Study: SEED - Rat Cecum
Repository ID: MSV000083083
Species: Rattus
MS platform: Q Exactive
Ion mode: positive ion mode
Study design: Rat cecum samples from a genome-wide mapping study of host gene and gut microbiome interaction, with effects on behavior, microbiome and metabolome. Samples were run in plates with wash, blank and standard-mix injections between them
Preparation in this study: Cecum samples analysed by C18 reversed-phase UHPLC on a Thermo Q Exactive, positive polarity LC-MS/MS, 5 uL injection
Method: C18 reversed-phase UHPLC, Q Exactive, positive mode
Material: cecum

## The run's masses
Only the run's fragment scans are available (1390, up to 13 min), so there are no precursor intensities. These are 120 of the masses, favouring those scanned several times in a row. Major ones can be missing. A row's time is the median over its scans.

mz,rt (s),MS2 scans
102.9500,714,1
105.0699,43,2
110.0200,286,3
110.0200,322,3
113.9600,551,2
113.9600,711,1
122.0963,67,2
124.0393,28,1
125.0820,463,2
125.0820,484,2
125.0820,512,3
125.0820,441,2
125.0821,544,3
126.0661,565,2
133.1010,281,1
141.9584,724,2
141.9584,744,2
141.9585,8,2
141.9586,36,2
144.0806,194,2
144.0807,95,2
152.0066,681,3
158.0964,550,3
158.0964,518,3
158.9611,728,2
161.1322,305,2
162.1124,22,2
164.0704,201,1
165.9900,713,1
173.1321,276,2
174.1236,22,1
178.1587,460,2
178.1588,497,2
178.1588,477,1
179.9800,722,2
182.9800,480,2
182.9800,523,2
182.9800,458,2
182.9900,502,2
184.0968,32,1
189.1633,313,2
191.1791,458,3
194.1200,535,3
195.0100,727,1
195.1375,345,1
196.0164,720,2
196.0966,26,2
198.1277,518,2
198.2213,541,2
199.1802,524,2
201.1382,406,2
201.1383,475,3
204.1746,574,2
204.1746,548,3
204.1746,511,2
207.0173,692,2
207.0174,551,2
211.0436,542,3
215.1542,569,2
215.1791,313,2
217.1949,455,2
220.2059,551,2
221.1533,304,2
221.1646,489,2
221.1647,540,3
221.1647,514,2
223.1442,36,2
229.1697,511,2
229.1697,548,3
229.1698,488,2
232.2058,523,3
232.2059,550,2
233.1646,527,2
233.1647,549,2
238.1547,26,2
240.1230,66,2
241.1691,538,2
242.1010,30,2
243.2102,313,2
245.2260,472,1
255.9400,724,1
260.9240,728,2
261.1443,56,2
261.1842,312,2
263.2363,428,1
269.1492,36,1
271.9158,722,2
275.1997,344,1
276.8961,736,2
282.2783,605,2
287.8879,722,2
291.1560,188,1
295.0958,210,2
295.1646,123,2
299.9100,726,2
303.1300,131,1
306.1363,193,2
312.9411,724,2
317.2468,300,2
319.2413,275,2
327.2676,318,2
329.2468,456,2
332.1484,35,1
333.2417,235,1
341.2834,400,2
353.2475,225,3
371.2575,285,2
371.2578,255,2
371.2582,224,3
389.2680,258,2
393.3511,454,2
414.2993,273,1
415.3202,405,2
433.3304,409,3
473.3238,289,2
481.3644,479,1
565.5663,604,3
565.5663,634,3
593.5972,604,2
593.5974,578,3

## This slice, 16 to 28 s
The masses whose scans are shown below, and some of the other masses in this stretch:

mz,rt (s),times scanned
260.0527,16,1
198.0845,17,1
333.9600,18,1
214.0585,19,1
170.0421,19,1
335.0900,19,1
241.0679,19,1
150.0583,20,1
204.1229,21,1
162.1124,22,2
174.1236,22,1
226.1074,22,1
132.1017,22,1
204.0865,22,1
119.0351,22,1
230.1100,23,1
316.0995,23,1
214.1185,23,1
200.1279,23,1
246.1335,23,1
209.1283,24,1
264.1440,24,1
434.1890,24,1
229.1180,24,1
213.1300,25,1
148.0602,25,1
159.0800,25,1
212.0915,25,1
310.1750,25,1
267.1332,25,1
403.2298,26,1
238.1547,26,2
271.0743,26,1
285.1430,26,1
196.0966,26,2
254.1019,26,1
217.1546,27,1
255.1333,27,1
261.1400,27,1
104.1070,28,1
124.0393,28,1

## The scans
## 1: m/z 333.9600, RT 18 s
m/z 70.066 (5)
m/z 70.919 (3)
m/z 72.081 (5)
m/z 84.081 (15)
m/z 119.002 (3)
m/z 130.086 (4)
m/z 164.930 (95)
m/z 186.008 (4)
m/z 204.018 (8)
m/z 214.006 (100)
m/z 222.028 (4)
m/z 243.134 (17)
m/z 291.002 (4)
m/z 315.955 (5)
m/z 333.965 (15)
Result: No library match. No formula scored well. Low-mass fragments fit 84.081 C5H10N+, 70.066 C4H8N+.

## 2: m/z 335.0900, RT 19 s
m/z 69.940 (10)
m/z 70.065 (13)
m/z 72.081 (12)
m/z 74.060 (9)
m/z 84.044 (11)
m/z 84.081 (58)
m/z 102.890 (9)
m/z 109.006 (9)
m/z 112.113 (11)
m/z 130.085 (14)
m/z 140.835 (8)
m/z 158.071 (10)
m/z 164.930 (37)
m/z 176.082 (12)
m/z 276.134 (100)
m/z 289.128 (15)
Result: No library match. No formula scored well. Low-mass fragments fit 158.071 C9H8N3+, 112.113 C7H14N+, 84.081 C5H10N+, 84.044 C4H6NO+, 74.060 C3H8NO+, 72.081 C4H10N+, 70.065 C4H8N+. Often a marker: 84.081 (lysine or pipecolate immonium); isomers are possible.

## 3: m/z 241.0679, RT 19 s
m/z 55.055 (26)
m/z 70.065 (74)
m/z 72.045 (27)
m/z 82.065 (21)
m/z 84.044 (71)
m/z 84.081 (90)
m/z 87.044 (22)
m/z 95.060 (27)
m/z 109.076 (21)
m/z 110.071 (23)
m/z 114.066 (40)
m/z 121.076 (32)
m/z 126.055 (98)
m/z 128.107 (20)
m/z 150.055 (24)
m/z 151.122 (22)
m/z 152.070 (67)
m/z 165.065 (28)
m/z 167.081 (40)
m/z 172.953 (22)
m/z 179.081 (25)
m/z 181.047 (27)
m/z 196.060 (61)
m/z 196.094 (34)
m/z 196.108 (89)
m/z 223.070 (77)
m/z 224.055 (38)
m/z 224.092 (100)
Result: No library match. No formula scored well. Precursor loses C2H4O2 to 181.047. Low-mass fragments fit 167.081 C8H11N2O2+, 121.076 C7H9N2+, 114.066 C4H8N3O+, 110.071 C5H8N3+, 109.076 C6H9N2+, 95.060 C5H7N2+, 87.044 C4H7O2+, 84.044 C4H6NO+, 82.065 C5H8N+, 70.065 C4H8N+, 55.055 C4H7+. Often a marker: 110.071 (histidine immonium), 84.044 (glutamate or glutamine fragment), 70.065 (proline immonium); isomers are possible.

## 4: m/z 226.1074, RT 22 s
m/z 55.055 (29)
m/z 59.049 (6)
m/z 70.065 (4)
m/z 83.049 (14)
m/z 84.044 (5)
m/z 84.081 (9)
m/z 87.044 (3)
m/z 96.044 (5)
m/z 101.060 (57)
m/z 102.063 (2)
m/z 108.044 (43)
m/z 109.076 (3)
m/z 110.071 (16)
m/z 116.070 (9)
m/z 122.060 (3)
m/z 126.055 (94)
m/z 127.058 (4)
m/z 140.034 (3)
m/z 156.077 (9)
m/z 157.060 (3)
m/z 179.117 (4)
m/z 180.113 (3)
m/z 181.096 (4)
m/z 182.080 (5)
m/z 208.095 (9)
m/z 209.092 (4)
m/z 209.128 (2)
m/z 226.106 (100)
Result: Ion C11H16NO4+, likely [M+H]+ of C11H15NO4; structure open. (p = 0.77).
Structure candidates for C11H15NO4 [M+H]+, most likely first: 5-(3-hydroxy-2-methyl-4-oxo-1-pyridinyl)pentanoic acid, Cc1c(O)c(=O)ccn1CCCCC(=O)O, p=0.24; not listed, p=0.76
Annotated peaks: 55.055 = C4H7+; 59.049 = C3H7O+; 70.065 = C4H8N+; 83.049 = C5H7O+; 84.044 = C4H6NO+; 84.081 = C5H10N+; 96.044 = C5H6NO+; 101.060 = C5H9O2+; 108.044 = C6H6NO+; 116.070 = C5H10NO2+; 126.055 = C6H8NO2+; 182.080 = C9H12NO3+; 226.106 = C11H16NO4+ precursor

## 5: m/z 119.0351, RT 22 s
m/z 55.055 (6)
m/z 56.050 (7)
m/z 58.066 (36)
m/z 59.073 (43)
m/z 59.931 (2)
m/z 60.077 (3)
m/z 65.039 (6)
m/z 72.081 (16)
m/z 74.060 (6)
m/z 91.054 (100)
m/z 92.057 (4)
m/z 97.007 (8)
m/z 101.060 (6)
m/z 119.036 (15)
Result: Composition C5H3N4+; not identified further. This ion alone may not settle the call.

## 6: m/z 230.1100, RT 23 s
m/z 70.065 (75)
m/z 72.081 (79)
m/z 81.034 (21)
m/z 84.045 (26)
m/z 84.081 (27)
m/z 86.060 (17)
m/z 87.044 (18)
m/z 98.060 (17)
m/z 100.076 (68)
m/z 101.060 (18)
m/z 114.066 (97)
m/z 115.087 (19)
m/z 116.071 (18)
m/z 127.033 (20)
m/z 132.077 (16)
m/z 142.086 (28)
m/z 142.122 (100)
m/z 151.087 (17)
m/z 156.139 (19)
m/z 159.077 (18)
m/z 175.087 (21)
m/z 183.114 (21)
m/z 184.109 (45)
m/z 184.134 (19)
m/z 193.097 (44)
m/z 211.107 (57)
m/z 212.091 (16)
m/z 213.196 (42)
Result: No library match. No formula scored well. Low-mass fragments fit 156.139 C9H18NO+, 116.071 C5H10NO2+, 115.087 C5H11N2O+, 101.060 C5H9O2+, 100.076 C5H10NO+, 87.044 C4H7O2+, 86.060 C4H8NO+, 72.081 C4H10N+, 70.065 C4H8N+. Often a marker: 70.065 (proline immonium); isomers are possible.

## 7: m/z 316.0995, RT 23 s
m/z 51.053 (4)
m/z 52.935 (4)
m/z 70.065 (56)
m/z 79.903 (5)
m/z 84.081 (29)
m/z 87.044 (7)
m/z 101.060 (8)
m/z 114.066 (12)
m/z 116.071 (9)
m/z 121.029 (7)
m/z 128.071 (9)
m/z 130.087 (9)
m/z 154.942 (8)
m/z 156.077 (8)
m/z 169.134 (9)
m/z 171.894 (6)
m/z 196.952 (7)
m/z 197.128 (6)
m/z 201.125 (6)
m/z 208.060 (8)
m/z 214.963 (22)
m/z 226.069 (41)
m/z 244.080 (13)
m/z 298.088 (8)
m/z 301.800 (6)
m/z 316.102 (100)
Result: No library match. Formula candidates: C11H19NNaO8+ 0.53; C17H18NO3S+ 0.46. Top candidate: [M+Na]+ of C11H19NO8. If C11H19NNaO8+: peaks explained: 298.088 C11H17NNaO7+, 244.080 C8H15NNaO6+, 226.069 C8H13NNaO5+, 208.060 C10H10NO4+, 130.087 C6H12NO2+, 128.071 C6H10NO2+, 121.029 C7H5O2+, 116.071 C5H10NO2+, 101.060 C5H9O2+, 87.044 C4H7O2+, 84.081 C5H10N+, 70.065 C4H8N+. Precursor loses H2O to 298.088.

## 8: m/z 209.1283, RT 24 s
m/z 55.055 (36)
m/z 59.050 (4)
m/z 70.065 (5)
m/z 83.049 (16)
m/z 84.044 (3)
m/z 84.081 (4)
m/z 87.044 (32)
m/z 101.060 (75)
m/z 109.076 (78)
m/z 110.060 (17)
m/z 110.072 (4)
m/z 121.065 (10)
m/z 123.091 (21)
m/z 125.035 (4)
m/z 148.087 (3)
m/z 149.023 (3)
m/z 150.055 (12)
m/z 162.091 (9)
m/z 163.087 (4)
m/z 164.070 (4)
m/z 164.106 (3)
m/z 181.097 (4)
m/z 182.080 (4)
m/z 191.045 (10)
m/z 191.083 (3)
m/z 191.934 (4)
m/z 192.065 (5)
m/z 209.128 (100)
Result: Tentative composition C11H17N2O2+. (p = 0.84).
Annotated peaks: 55.055 = C4H7+; 59.050 = C3H7O+; 70.065 = C4H8N+; 83.049 = C5H7O+; 84.044 = C4H6NO+; 84.081 = C5H10N+; 87.044 = C4H7O2+; 101.060 = C5H9O2+; 109.076 = C6H9N2+; 110.060 = C6H8NO+; 121.065 = C8H9O+; 123.091 = C7H11N2+; 125.035 = C5H5N2O2+; 150.055 = C8H8NO2+; 162.091 = C10H12NO+; 163.087 = C9H11N2O+; 164.070 = C9H10NO2+; 181.097 = C9H13N2O2+; 209.128 = C11H17N2O2+ precursor

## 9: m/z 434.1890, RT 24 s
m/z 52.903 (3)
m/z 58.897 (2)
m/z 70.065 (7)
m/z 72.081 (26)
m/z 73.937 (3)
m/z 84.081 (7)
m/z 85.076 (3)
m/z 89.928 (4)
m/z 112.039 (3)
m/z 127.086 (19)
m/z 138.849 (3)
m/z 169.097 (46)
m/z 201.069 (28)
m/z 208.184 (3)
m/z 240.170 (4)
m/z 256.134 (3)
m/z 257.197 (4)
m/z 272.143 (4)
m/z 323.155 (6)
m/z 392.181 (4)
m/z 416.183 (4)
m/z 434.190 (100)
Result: Tentative composition C17H32N5O4S2+. (p = 0.64).
Annotated peaks: 70.065 = C4H8N+; 72.081 = C4H10N+; 84.081 = C5H10N+; 85.076 = C4H9N2+; 112.039 = C5H6NO2+; 127.086 = C6H11N2O+; 169.097 = C8H13N2O2+; 201.069 = C8H13N2O2S+; 240.170 = C12H22N3O2+; 257.197 = C12H25N4O2+; 323.155 = C12H27N4O2S2+; 434.190 = C17H32N5O4S2+ precursor

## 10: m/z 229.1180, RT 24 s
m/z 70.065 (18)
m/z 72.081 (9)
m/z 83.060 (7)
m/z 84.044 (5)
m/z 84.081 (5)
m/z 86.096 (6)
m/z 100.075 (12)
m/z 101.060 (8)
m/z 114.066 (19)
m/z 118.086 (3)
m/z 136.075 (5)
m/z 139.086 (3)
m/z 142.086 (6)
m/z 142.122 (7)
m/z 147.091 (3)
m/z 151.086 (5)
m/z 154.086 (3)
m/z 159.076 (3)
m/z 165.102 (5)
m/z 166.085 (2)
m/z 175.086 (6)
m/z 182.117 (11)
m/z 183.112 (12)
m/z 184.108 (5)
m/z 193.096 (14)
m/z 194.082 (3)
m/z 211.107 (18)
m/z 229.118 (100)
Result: Composition C10H17N2O4+; not identified further. (p = 0.99).
Annotated peaks: 70.065 = C4H8N+; 72.081 = C4H10N+; 83.060 = C4H7N2+; 84.044 = C4H6NO+; 84.081 = C5H10N+; 86.096 = C5H12N+; 100.075 = C5H10NO+; 101.060 = C5H9O2+; 118.086 = C5H12NO2+; 136.075 = C8H10NO+; 139.086 = C7H11N2O+; 142.086 = C7H12NO2+; 142.122 = C8H16NO+; 147.091 = C9H11N2+; 151.086 = C8H11N2O+; 154.086 = C8H12NO2+; 159.076 = C6H11N2O3+; 165.102 = C9H13N2O+; 166.085 = C9H12NO2+; 175.086 = C10H11N2O+; 183.112 = C9H15N2O2+; 193.096 = C10H13N2O2+; 194.082 = C10H12NO3+; 211.107 = C10H15N2O3+; 229.118 = C10H17N2O4+ precursor

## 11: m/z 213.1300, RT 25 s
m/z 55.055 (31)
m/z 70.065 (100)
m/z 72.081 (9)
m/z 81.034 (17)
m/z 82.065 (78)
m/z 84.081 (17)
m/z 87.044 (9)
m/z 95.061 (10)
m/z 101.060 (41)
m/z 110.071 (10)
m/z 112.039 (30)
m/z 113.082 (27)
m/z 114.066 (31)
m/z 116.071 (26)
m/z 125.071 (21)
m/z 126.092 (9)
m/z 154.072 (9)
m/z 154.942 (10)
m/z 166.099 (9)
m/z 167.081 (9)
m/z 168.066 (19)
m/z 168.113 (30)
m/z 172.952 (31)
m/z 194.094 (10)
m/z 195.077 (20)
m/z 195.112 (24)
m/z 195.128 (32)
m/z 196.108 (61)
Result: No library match. No formula scored well. Low-mass fragments fit 81.034 C5H5O+, 55.055 C4H7+.

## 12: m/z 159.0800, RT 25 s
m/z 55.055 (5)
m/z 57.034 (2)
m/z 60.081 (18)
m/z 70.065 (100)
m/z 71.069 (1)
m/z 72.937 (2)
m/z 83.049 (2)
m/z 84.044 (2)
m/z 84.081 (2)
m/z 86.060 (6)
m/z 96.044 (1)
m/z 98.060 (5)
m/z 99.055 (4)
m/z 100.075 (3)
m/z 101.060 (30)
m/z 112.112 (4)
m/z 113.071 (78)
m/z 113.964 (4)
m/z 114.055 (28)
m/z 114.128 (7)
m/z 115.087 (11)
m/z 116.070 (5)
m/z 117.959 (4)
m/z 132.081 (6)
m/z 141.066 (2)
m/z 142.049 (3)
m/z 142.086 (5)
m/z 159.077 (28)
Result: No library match. No formula scored well. Low-mass fragments fit 55.055 C4H7+.

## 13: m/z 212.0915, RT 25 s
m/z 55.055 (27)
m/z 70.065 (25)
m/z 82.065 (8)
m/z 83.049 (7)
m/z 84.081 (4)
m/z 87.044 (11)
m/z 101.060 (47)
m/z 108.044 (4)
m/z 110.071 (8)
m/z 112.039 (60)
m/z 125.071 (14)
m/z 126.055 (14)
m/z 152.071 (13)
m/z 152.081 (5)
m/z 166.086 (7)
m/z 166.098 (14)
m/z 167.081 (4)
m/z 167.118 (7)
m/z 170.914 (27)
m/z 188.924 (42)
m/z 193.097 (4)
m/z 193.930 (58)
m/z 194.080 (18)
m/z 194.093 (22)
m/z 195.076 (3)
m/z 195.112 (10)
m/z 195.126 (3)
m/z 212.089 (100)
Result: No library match. No formula scored well. Precursor loses H2O to 194.080, CH2O2 to 166.086, C2H4O2 to 152.071, C5H7NO3 to 83.049. Low-mass fragments fit 167.081 C8H11N2O2+, 152.071 C8H10NO2+, 126.055 C6H8NO2+, 112.039 C5H6NO2+, 110.071 C5H8N3+, 108.044 C6H6NO+, 101.060 C5H9O2+, 87.044 C4H7O2+, 84.081 C5H10N+, 83.049 C5H7O+, 82.065 C5H8N+, 70.065 C4H8N+, 55.055 C4H7+. Often a marker: 70.065 (proline immonium); isomers are possible.

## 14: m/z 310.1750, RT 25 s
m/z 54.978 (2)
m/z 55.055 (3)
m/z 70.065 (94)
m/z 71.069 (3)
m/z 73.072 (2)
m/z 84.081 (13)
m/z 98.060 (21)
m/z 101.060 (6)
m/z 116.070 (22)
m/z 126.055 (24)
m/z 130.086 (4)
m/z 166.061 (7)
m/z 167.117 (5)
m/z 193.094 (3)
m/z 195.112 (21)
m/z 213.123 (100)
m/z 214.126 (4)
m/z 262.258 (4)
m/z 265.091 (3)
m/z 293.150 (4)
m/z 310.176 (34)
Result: [M+H]+ of C15H23N3O4; probably Pro-Pro-Pro, O=C(O)C1CCCN1C(=O)C1CCCN1C(=O)C1CCCN1 or a near isomer. (p = 0.78). Class: Polypeptides.
Annotated peaks: 70.065 = C4H8N+; 84.081 = C5H10N+; 98.060 = C5H8NO+; 101.060 = C5H9O2+; 116.070 = C5H10NO2+; 126.055 = C6H8NO2+; 130.086 = C6H12NO2+; 166.061 = C7H8N3O2+; 167.117 = C9H15N2O+; 195.112 = C10H15N2O2+; 213.123 = C10H17N2O3+; 293.150 = C15H21N2O4+; 310.176 = C15H24N3O4+ precursor

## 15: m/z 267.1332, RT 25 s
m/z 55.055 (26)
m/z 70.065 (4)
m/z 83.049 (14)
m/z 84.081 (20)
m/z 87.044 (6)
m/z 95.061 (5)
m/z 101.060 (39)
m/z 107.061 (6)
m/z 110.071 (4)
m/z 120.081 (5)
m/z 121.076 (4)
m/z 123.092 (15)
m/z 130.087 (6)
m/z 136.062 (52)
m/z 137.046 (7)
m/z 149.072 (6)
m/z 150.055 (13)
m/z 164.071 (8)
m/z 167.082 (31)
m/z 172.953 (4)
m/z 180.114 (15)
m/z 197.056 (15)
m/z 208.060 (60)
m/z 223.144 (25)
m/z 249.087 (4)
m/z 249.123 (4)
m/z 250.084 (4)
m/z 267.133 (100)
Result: Tentative composition C13H19N2O4+. This ion alone may not settle the call. (p = 0.90).
Annotated peaks: 55.055 = C4H7+; 70.065 = C4H8N+; 83.049 = C5H7O+; 84.081 = C5H10N+; 87.044 = C4H7O2+; 95.061 = C5H7N2+; 101.060 = C5H9O2+; 107.061 = C6H7N2+; 120.081 = C8H10N+; 121.076 = C7H9N2+; 123.092 = C7H11N2+; 130.087 = C6H12NO2+; 149.072 = C8H9N2O+; 150.055 = C8H8NO2+; 164.071 = C9H10NO2+; 167.082 = C8H11N2O2+; 180.114 = C11H16O2+•; 197.056 = C8H9N2O4+; 208.060 = C10H10NO4+; 223.144 = C12H19N2O2+; 249.123 = C13H17N2O3+; 267.133 = C13H19N2O4+ precursor

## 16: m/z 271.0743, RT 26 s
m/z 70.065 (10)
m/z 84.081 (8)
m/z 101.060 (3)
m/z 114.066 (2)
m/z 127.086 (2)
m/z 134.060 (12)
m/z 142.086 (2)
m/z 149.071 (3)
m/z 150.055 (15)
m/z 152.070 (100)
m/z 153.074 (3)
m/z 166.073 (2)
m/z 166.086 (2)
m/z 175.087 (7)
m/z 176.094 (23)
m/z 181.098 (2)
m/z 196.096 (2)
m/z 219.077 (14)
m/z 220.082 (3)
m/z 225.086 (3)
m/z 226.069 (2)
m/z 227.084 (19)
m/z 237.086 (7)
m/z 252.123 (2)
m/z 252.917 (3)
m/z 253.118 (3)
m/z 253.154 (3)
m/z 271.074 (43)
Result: [M+H]+ of C11H14N2O4S; best candidate, uncertain: Cc1ncc(CO)c(C2NC(C(=O)O)CS2)c1O. (p = 0.54).
Structure candidates for C11H14N2O4S [M+H]+, most likely first: Cc1ncc(CO)c(C2NC(C(=O)O)CS2)c1O, p=0.54; Cc1ncc(CO)c(C=NC(CS)C(=O)O)c1O (in silico), p=0.07; not listed, p=0.39
Annotated peaks: 70.065 = C4H8N+; 84.081 = C5H10N+; 134.060 = C8H8NO+; 150.055 = C8H8NO2+; 152.070 = C8H10NO2+; 175.087 = C10H11N2O+; 176.094 = C10H12N2O+•; 219.077 = C11H11N2O3+; 227.084 = C10H15N2O2S+; 237.086 = C11H13N2O4+; 271.074 = C11H15N2O4S+ precursor

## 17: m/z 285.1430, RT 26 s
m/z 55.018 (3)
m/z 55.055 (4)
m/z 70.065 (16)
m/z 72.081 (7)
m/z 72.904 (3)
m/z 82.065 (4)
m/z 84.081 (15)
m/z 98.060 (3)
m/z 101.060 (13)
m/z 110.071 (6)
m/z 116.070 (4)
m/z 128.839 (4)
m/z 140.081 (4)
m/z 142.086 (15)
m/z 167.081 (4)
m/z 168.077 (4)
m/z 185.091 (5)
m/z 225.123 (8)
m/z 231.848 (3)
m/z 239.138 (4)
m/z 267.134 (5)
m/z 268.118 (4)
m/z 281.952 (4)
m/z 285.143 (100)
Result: Ion C13H21N2O5+, likely [M+H]+ of C13H20N2O5; structure open. (p = 0.71).
Annotated peaks: 55.018 = C3H3O+; 55.055 = C4H7+; 70.065 = C4H8N+; 72.081 = C4H10N+; 82.065 = C5H8N+; 84.081 = C5H10N+; 98.060 = C5H8NO+; 101.060 = C5H9O2+; 116.070 = C5H10NO2+; 142.086 = C7H12NO2+; 167.081 = C8H11N2O2+; 185.091 = C8H13N2O3+; 225.123 = C11H17N2O3+; 239.138 = C12H19N2O3+; 267.134 = C13H19N2O4+; 268.118 = C13H18NO5+; 285.143 = C13H21N2O5+ precursor

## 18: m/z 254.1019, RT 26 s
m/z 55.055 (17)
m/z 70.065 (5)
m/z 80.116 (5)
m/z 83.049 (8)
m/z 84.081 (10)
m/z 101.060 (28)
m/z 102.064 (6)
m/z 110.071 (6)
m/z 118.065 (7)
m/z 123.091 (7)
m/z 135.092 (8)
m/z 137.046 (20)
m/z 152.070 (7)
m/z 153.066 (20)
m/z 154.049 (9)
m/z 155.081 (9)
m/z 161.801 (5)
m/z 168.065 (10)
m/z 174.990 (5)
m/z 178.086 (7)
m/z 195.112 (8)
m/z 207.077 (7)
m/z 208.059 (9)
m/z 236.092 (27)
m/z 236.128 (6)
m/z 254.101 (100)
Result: Ion C12H16NO5+, likely [M+H]+ of C12H15NO5; structure open. (p = 0.76).
Annotated peaks: 55.055 = C4H7+; 70.065 = C4H8N+; 83.049 = C5H7O+; 84.081 = C5H10N+; 101.060 = C5H9O2+; 118.065 = C8H8N+; 152.070 = C8H10NO2+; 154.049 = C7H8NO3+; 168.065 = C8H10NO3+; 178.086 = C10H12NO2+; 208.059 = C10H10NO4+; 236.092 = C12H14NO4+; 254.101 = C12H16NO5+ precursor

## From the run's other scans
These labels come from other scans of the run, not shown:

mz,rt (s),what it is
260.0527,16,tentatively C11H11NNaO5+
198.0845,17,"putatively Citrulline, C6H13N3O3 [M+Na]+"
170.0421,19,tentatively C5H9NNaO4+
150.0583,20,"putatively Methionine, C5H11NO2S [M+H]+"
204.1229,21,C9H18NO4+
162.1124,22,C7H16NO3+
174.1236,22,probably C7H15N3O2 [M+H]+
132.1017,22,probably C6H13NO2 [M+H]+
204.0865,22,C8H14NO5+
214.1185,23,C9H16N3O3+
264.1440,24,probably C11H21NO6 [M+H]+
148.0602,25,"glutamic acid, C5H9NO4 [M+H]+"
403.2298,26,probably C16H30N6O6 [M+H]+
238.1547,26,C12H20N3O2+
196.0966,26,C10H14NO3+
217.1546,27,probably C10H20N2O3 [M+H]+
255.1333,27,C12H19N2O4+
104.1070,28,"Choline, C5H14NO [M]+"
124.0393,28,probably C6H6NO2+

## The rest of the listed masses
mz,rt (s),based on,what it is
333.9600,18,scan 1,unlabelled
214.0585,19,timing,probably [M+K]+ of the molecule that gives 198.0845 (putatively Citrulline)
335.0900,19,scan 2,unlabelled
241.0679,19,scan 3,unlabelled
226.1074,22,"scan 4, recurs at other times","probably C11H15NO4 [M+H]+ (perhaps background, or a peak's tail)"
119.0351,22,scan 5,probably C5H3N4+
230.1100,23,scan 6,unlabelled
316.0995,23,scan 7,unlabelled
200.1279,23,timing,probably [M+H-NH3]+ of the molecule that gives 217.1546 (C10H20N2O3)
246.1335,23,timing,probably [M+H-H2O]+ of the molecule that gives 264.1440 (C11H21NO6)
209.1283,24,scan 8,tentatively C11H17N2O2+
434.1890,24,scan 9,tentatively C17H32N5O4S2+
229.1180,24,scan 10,C10H17N2O4+
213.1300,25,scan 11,unlabelled
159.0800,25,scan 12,unlabelled
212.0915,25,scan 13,unlabelled
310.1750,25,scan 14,"likely Pro-Pro-Pro or an isomer, C15H23N3O4 [M+H]+"
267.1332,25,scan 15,tentatively C13H19N2O4+
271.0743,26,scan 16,"tentatively Cc1ncc(CO)c(C2NC(C(=O)O)CS2)c1O, C11H14N2O4S [M+H]+"
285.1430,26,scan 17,probably C13H20N2O5 [M+H]+
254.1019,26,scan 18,probably C12H15NO5 [M+H]+
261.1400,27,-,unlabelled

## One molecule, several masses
- At 17 s, 2 masses probably come from one molecule, putatively Citrulline (C6H13N3O3): 198.0845 [M+Na]+ and 214.0585 [M+K]+.
- At 24 s, 2 masses probably come from one molecule, C11H21NO6: 264.1440 [M+H]+ and 246.1335 [M+H-H2O]+.
- At 27 s, 2 masses probably come from one molecule, C10H20N2O3: 217.1546 [M+H]+ and 200.1279 [M+H-NH3]+.